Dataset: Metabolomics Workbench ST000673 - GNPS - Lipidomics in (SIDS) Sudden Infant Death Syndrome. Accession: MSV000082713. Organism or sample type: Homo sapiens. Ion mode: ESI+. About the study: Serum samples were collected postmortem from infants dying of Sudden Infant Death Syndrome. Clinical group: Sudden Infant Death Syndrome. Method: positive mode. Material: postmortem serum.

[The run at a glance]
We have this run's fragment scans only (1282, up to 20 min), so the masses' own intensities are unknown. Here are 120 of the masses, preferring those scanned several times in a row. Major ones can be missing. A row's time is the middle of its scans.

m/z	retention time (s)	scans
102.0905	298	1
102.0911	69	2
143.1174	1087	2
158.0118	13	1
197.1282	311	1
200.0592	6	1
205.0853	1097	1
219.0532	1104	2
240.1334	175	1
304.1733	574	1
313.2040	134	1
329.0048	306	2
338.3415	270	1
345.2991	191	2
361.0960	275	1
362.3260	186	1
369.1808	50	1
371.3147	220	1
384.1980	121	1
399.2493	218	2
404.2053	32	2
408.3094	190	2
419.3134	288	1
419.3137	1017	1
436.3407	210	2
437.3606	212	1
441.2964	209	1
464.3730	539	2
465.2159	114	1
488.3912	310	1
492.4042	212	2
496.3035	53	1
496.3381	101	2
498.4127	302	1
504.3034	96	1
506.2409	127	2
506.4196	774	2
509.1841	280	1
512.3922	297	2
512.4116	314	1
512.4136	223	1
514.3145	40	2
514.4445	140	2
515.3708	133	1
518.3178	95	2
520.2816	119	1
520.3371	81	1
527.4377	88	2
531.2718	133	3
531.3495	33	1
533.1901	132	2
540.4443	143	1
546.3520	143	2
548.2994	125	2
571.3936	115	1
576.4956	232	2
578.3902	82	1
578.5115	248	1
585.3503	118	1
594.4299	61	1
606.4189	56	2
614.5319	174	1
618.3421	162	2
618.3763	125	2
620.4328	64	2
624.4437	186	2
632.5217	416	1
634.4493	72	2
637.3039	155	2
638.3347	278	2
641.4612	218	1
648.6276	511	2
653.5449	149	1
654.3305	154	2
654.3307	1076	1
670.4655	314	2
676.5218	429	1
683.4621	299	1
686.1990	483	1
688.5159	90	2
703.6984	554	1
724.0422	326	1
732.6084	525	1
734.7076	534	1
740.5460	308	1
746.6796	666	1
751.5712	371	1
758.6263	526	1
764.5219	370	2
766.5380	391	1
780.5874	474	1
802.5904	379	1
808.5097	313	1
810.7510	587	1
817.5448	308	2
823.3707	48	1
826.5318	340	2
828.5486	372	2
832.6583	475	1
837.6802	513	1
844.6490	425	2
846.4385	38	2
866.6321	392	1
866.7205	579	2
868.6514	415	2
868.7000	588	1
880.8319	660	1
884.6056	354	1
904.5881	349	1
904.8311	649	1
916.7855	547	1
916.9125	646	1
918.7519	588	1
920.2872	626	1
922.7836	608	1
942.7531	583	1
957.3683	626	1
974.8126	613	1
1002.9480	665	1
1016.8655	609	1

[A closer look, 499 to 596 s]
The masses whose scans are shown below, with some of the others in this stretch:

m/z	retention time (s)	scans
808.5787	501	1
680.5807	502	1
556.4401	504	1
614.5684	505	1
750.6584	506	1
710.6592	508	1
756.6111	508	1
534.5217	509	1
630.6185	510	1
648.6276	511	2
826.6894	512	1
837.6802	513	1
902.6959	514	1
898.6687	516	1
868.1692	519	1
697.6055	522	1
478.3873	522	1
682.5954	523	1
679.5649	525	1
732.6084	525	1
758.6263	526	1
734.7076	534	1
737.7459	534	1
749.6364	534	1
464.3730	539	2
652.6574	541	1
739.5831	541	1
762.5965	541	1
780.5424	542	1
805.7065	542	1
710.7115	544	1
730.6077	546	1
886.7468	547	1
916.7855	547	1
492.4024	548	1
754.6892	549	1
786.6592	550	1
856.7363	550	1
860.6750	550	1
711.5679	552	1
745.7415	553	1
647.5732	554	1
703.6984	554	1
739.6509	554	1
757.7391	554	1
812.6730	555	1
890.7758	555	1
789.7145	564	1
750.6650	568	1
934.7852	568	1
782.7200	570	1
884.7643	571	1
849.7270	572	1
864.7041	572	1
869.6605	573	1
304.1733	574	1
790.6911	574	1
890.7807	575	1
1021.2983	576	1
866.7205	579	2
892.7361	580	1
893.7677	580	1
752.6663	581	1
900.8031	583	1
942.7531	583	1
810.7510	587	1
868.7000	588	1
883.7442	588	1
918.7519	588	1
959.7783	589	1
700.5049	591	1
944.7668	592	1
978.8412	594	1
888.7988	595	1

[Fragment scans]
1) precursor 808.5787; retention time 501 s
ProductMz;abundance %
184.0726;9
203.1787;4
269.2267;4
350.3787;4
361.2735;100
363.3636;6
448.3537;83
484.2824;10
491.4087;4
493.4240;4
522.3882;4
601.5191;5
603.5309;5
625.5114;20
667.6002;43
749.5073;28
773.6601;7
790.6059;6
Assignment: Likely the lipid PC 38:5 (C46H82NO8P, [M+H]+).
Fragment ions:
184.0726 C5H15NO4P+
203.1787 C15H23+
350.3787 C24H48N+
361.2735 C23H37O3+
363.3636 C25H47O+
448.3537 C24H51NO4P+
484.2824 C25H43NO6P+
601.5191 C39H69O4+
603.5309 C39H71O4+
667.6002 C45H79O3+
749.5073 C43H74O8P+

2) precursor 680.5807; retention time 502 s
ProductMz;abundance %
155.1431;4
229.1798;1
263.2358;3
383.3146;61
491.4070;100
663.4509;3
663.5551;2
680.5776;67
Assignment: Lipid: TG 38:2 (C41H74O6, [M+NH4]+).
Fragment ions:
155.1431 C10H19O+
383.3146 C23H43O4+
491.4070 C31H55O4+
680.5776 C41H78NO6+ (precursor)

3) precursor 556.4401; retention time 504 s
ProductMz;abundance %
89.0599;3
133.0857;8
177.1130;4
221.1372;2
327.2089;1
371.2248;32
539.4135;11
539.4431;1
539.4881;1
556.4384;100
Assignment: Ion formula C28H62NO9+; adduct and structure open.

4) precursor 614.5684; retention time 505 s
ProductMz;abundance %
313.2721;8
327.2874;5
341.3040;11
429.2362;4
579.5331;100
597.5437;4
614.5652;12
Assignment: Best ion formula, uncertain: C37H76NO5+.
Fragment ions:
313.2721 C19H37O3+
327.2874 C20H39O3+
341.3040 C21H41O3+
579.5331 C37H71O4+
614.5652 C37H76NO5+ (precursor)

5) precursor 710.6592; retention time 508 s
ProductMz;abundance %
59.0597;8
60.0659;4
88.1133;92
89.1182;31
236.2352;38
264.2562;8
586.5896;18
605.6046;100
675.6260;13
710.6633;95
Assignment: Mass differences fit H2O + NH3 to 675.6260. Fragments with one fitting formula: 59.0597 C2H7N2+. Formula: undetermined. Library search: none.

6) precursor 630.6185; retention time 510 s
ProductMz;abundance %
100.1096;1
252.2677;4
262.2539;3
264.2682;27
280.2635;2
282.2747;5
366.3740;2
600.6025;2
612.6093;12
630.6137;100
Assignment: Level 3: Cer 18:1;O2/24:1 | C42H81NO3 | [M+H-H2O]+. Double-bond positions are not determined.
Fragment ions:
252.2677 C17H34N+
262.2539 C18H32N+
264.2682 C18H34N+
280.2635 C18H34NO+
366.3740 C24H48NO+
612.6093 C42H78NO+
630.6137 C42H80NO2+ (precursor)

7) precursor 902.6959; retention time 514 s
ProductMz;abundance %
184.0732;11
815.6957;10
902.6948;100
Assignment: Tentatively the lipid PC O-46:7 (C54H96NO7P, [M+H]+).
Fragment ions:
184.0732 C5H15NO4P+
902.6948 C54H97NO7P+ (precursor)

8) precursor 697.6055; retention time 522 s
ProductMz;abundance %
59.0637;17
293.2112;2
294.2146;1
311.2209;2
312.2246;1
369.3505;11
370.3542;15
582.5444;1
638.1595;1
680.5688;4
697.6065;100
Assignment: Ion formula C41H81N2O6+; adduct and structure open. This ion alone may not settle the call.
Fragment ions:
293.2112 C18H29O3+
311.2209 C18H31O4+
369.3505 C27H45+
582.5444 C36H72NO4+
697.6065 C41H81N2O6+ (precursor)

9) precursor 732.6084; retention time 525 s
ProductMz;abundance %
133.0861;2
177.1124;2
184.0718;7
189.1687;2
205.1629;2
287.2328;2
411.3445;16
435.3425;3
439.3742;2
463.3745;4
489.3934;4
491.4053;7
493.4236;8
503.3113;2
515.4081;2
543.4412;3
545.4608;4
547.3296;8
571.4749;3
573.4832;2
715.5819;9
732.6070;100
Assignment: triacylglycerol; TG 42:4; C45H78O6; [M+NH4]+.
Fragment ions:
411.3445 C25H47O4+
489.3934 C31H53O4+
493.4236 C31H57O4+
515.4081 C33H55O4+
543.4412 C35H59O4+
571.4749 C37H63O4+
732.6070 C45H82NO6+ (precursor)

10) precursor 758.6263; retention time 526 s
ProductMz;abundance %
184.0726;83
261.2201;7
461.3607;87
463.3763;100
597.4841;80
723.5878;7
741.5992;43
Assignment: Lipid: TG 44:5 (C47H80O6, [M+NH4]+).
Fragment ions:
261.2201 C18H29O+
461.3607 C29H49O4+
463.3763 C29H51O4+
597.4841 C39H65O4+
723.5878 C47H79O5+
741.5992 C47H81O6+

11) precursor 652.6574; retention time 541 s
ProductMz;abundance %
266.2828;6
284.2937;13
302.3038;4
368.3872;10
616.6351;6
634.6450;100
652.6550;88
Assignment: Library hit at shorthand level: Cer 42:0;O2 | C42H85NO3 | [M+H]+. Belongs to ceramide.
Fragment ions:
266.2828 C18H36N+
284.2937 C18H38NO+
302.3038 C18H40NO2+
368.3872 C24H50NO+
652.6550 C42H86NO3+ (precursor)

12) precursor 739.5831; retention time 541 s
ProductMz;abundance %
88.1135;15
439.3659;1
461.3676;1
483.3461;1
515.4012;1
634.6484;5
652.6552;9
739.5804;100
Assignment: Best ion formula, uncertain: C45H80NaO6+. This ion alone may not settle the call.

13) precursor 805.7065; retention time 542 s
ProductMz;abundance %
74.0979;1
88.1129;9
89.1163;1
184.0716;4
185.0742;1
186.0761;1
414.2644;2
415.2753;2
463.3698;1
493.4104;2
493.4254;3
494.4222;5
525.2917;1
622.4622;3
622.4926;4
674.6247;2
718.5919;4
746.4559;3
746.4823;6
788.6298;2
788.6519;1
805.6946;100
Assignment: Fragments with one fitting formula: 88.1129 C5H14N+. Formula: undetermined. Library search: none.

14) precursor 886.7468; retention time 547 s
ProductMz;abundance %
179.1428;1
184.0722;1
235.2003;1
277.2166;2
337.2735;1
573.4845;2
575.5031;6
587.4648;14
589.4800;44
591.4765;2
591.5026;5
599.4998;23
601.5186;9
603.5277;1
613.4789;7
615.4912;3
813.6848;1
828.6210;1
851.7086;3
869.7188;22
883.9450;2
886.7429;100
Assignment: Best ion formula, uncertain: C55H100NO7+.
Fragment ions:
277.2166 C18H29O2+
573.4845 C37H65O4+
575.5031 C37H67O4+
587.4648 C37H63O5+
589.4800 C37H65O5+
599.4998 C39H67O4+
601.5186 C39H69O4+
613.4789 C39H65O5+
851.7086 C55H95O6+
869.7188 C55H97O7+
886.7429 C55H100NO7+ (precursor)

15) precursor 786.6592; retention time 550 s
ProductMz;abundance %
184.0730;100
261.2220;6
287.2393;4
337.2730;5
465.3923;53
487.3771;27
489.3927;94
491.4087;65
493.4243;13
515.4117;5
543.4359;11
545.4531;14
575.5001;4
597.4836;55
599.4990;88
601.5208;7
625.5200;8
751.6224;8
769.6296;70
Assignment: Level 3: TG 46:5 | C49H84O6 | [M+NH4]+.
Fragment ions:
261.2220 C18H29O+
337.2730 C21H37O3+
465.3923 C29H53O4+
487.3771 C31H51O4+
489.3927 C31H53O4+
491.4087 C31H55O4+
493.4243 C31H57O4+
515.4117 C33H55O4+
545.4531 C35H61O4+
601.5208 C39H69O4+
625.5200 C41H69O4+
751.6224 C49H83O5+
769.6296 C49H85O6+

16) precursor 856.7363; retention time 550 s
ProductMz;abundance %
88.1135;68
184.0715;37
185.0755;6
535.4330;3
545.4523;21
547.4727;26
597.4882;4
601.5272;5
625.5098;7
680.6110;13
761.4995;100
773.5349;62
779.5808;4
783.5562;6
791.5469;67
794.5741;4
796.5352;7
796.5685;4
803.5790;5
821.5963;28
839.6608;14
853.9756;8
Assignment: Formula only (level 4): ion C54H98NO6+; adduct uncertain.
Fragment ions:
547.4727 C35H63O4+
680.6110 C46H80O3+•

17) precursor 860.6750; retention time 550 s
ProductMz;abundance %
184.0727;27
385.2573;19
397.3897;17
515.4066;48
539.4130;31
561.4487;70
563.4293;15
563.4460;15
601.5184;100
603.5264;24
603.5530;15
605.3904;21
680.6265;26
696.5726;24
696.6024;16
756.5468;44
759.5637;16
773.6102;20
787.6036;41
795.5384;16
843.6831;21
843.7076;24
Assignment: Best ion formula, uncertain: C55H90NO6+.
Fragment ions:
385.2573 C21H37O6+
515.4066 C33H55O4+
539.4130 C38H53NO+•
561.4487 C35H61O5+
563.4293 C34H59O6+
563.4460 C38H59O3+
601.5184 C39H69O4+
680.6265 C50H80+•
696.5726 C48H74NO2+
696.6024 C46H80O4+•

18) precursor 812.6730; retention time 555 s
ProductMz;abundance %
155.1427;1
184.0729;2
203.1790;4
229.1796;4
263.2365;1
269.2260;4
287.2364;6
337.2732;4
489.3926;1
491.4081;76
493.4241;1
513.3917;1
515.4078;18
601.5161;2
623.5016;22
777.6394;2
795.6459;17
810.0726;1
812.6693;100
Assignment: Lipid: TG 48:6 (C51H86O6, [M+NH4]+). Sum composition; the individual chains are not resolved.
Fragment ions:
203.1790 C15H23+
229.1796 C13H25O3+
269.2260 C20H29+
287.2364 C20H31O+
337.2732 C21H37O3+
491.4081 C31H55O4+
515.4078 C33H55O4+
623.5016 C41H67O4+
795.6459 C51H87O6+
812.6693 C51H90NO6+ (precursor)

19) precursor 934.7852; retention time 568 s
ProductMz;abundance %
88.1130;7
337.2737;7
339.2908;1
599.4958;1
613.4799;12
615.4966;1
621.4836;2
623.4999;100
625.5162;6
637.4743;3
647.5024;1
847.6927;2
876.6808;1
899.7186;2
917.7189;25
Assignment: Lipid: TG 57:8 (C60H100O6, [M+NH4]+).
Fragment ions:
88.1130 C5H14N+
337.2737 C21H37O3+
613.4799 C39H65O5+
623.4999 C41H67O4+
625.5162 C41H69O4+

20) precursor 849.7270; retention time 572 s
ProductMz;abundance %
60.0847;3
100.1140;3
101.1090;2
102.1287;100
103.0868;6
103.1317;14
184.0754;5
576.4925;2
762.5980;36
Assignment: Fragments with one fitting formula: 103.0868 C4H11N2O+, 102.1287 C6H16N+. Formula: undetermined. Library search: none.

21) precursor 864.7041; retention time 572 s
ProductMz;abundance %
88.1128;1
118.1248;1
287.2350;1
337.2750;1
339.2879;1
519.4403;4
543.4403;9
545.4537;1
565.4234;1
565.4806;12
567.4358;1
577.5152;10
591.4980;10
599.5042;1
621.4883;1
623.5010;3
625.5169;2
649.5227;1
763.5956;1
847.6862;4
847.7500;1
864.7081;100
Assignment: Lipid: TG 52:8 (C55H90O6, [M+NH4]+).
Fragment ions:
88.1128 C5H14N+
287.2350 C20H31O+
337.2750 C21H37O3+
339.2879 C21H39O3+
519.4403 C33H59O4+
543.4403 C35H59O4+
545.4537 C35H61O4+
565.4234 C37H57O4+
565.4806 C35H65O5+
577.5152 C37H69O4+
591.4980 C37H67O5+
599.5042 C39H67O4+
621.4883 C41H65O4+
623.5010 C41H67O4+
625.5169 C41H69O4+
649.5227 C43H69O4+
864.7081 C55H94NO6+ (precursor)

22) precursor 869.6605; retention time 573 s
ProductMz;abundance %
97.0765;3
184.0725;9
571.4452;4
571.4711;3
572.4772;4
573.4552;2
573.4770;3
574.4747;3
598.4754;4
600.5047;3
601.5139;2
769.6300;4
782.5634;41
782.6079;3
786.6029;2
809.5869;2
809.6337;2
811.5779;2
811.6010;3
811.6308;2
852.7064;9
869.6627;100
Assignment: Elutes with scan 21, and the two masses fit one molecule, C55H90O6, as [M+NH4]+ there and [M+Na]+ here. The ion is then C55H90NaO6+.

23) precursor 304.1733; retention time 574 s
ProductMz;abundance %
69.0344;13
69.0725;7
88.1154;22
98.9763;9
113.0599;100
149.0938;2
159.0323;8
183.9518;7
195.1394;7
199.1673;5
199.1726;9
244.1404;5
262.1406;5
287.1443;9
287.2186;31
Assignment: Fragments with one fitting formula: 69.0344 C4H5O+. Formula: undetermined. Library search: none.

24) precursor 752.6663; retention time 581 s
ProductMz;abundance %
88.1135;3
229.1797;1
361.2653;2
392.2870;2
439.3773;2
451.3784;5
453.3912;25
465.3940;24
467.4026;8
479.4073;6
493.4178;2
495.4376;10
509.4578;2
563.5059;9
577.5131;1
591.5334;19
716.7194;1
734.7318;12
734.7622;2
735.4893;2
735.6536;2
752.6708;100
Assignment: Candidate ion formulas, none certain: C46H91NO4P+ 0.21. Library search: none.

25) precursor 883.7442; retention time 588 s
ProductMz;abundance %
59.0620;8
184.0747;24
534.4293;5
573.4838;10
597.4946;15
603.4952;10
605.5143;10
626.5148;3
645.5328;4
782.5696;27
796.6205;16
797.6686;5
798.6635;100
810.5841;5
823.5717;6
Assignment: Best ion formula, uncertain: C55H99N2O6+. This ion alone may not settle the call.

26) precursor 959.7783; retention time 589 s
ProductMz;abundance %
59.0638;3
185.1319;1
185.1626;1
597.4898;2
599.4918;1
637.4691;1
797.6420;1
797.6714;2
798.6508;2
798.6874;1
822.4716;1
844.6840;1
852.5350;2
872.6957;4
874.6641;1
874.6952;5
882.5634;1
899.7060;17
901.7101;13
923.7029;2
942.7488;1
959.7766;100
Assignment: Ion formula C61H103N2O6+; adduct and structure open. This ion alone may not settle the call.
Fragment ions:
185.1319 C14H17+
599.4918 C41H63N2O+
797.6714 C50H89N2O5+
872.6957 C56H92N2O5+•
874.6952 C56H92NO6+
901.7101 C58H95NO6+•
942.7488 C61H100NO6+
959.7766 C61H103N2O6+ (precursor)

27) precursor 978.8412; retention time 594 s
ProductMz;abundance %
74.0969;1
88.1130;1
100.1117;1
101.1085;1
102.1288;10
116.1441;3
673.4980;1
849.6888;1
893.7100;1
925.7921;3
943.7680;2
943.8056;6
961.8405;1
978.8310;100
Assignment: Best ion formula, uncertain: C63H112NO6+. A better scan would help confirm this.

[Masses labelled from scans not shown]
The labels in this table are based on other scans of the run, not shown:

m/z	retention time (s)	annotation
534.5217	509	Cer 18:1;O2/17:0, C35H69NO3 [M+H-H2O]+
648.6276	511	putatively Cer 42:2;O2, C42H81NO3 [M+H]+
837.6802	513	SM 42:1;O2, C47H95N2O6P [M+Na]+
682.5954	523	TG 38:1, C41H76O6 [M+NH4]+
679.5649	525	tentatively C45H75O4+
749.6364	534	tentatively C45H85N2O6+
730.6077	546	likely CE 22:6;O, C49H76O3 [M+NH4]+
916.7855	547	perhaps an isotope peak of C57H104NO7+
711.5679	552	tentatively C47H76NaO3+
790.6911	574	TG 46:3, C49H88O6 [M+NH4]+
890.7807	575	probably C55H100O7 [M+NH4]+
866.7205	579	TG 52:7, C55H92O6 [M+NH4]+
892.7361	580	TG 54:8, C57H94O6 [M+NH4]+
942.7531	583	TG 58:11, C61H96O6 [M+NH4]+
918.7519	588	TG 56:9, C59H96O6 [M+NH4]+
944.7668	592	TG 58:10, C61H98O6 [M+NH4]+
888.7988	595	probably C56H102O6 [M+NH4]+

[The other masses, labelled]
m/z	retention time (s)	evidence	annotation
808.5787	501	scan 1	likely PC 38:5, C46H82NO8P [M+H]+
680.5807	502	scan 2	TG 38:2, C41H74O6 [M+NH4]+
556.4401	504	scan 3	probably C28H62NO9+
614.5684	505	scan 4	tentatively C37H76NO5+
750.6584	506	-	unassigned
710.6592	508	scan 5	unassigned
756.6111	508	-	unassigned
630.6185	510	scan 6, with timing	probably [M+H-H2O]+ of the molecule that gives 648.6276 (putatively Cer 42:2;O2)
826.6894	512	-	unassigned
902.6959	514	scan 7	tentatively PC O-46:7, C54H96NO7P [M+H]+
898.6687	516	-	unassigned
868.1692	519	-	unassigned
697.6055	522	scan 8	probably C41H81N2O6+
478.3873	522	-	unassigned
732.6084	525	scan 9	TG 42:4, C45H78O6 [M+NH4]+
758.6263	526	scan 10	TG 44:5, C47H80O6 [M+NH4]+
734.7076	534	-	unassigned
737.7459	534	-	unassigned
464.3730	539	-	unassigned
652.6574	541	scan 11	putatively Cer 42:0;O2, C42H85NO3 [M+H]+
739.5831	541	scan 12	tentatively C45H80NaO6+
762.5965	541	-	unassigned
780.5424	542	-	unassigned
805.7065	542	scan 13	unassigned
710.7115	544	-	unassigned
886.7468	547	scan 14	tentatively C55H100NO7+
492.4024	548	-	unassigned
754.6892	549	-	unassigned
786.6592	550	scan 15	TG 46:5, C49H84O6 [M+NH4]+
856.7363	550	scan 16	C54H98NO6+
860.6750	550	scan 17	tentatively C55H90NO6+
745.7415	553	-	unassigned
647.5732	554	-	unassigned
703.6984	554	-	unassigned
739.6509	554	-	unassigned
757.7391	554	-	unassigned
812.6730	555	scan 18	TG 48:6, C51H86O6 [M+NH4]+
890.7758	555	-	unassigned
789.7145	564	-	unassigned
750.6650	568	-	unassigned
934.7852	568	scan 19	TG 57:8, C60H100O6 [M+NH4]+
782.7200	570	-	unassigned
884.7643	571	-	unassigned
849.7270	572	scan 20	unassigned
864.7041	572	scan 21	TG 52:8, C55H90O6 [M+NH4]+
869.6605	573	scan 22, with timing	probably [M+Na]+ of the molecule that gives 864.7041 (TG 52:8)
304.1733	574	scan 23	unassigned
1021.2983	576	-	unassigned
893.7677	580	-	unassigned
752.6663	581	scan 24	unassigned
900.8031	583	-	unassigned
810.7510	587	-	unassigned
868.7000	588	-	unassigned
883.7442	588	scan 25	tentatively C55H99N2O6+
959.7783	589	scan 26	probably C61H103N2O6+
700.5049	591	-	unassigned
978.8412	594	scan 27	tentatively C63H112NO6+

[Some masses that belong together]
- At 511 s, 2 masses probably come from one molecule, putatively Cer 42:2;O2 (C42H81NO3): 648.6276 [M+H]+ and 630.6185 [M+H-H2O]+.
- At 572 s, 2 masses probably come from one molecule, TG 52:8 (C55H90O6): 864.7041 [M+NH4]+ and 869.6605 [M+Na]+.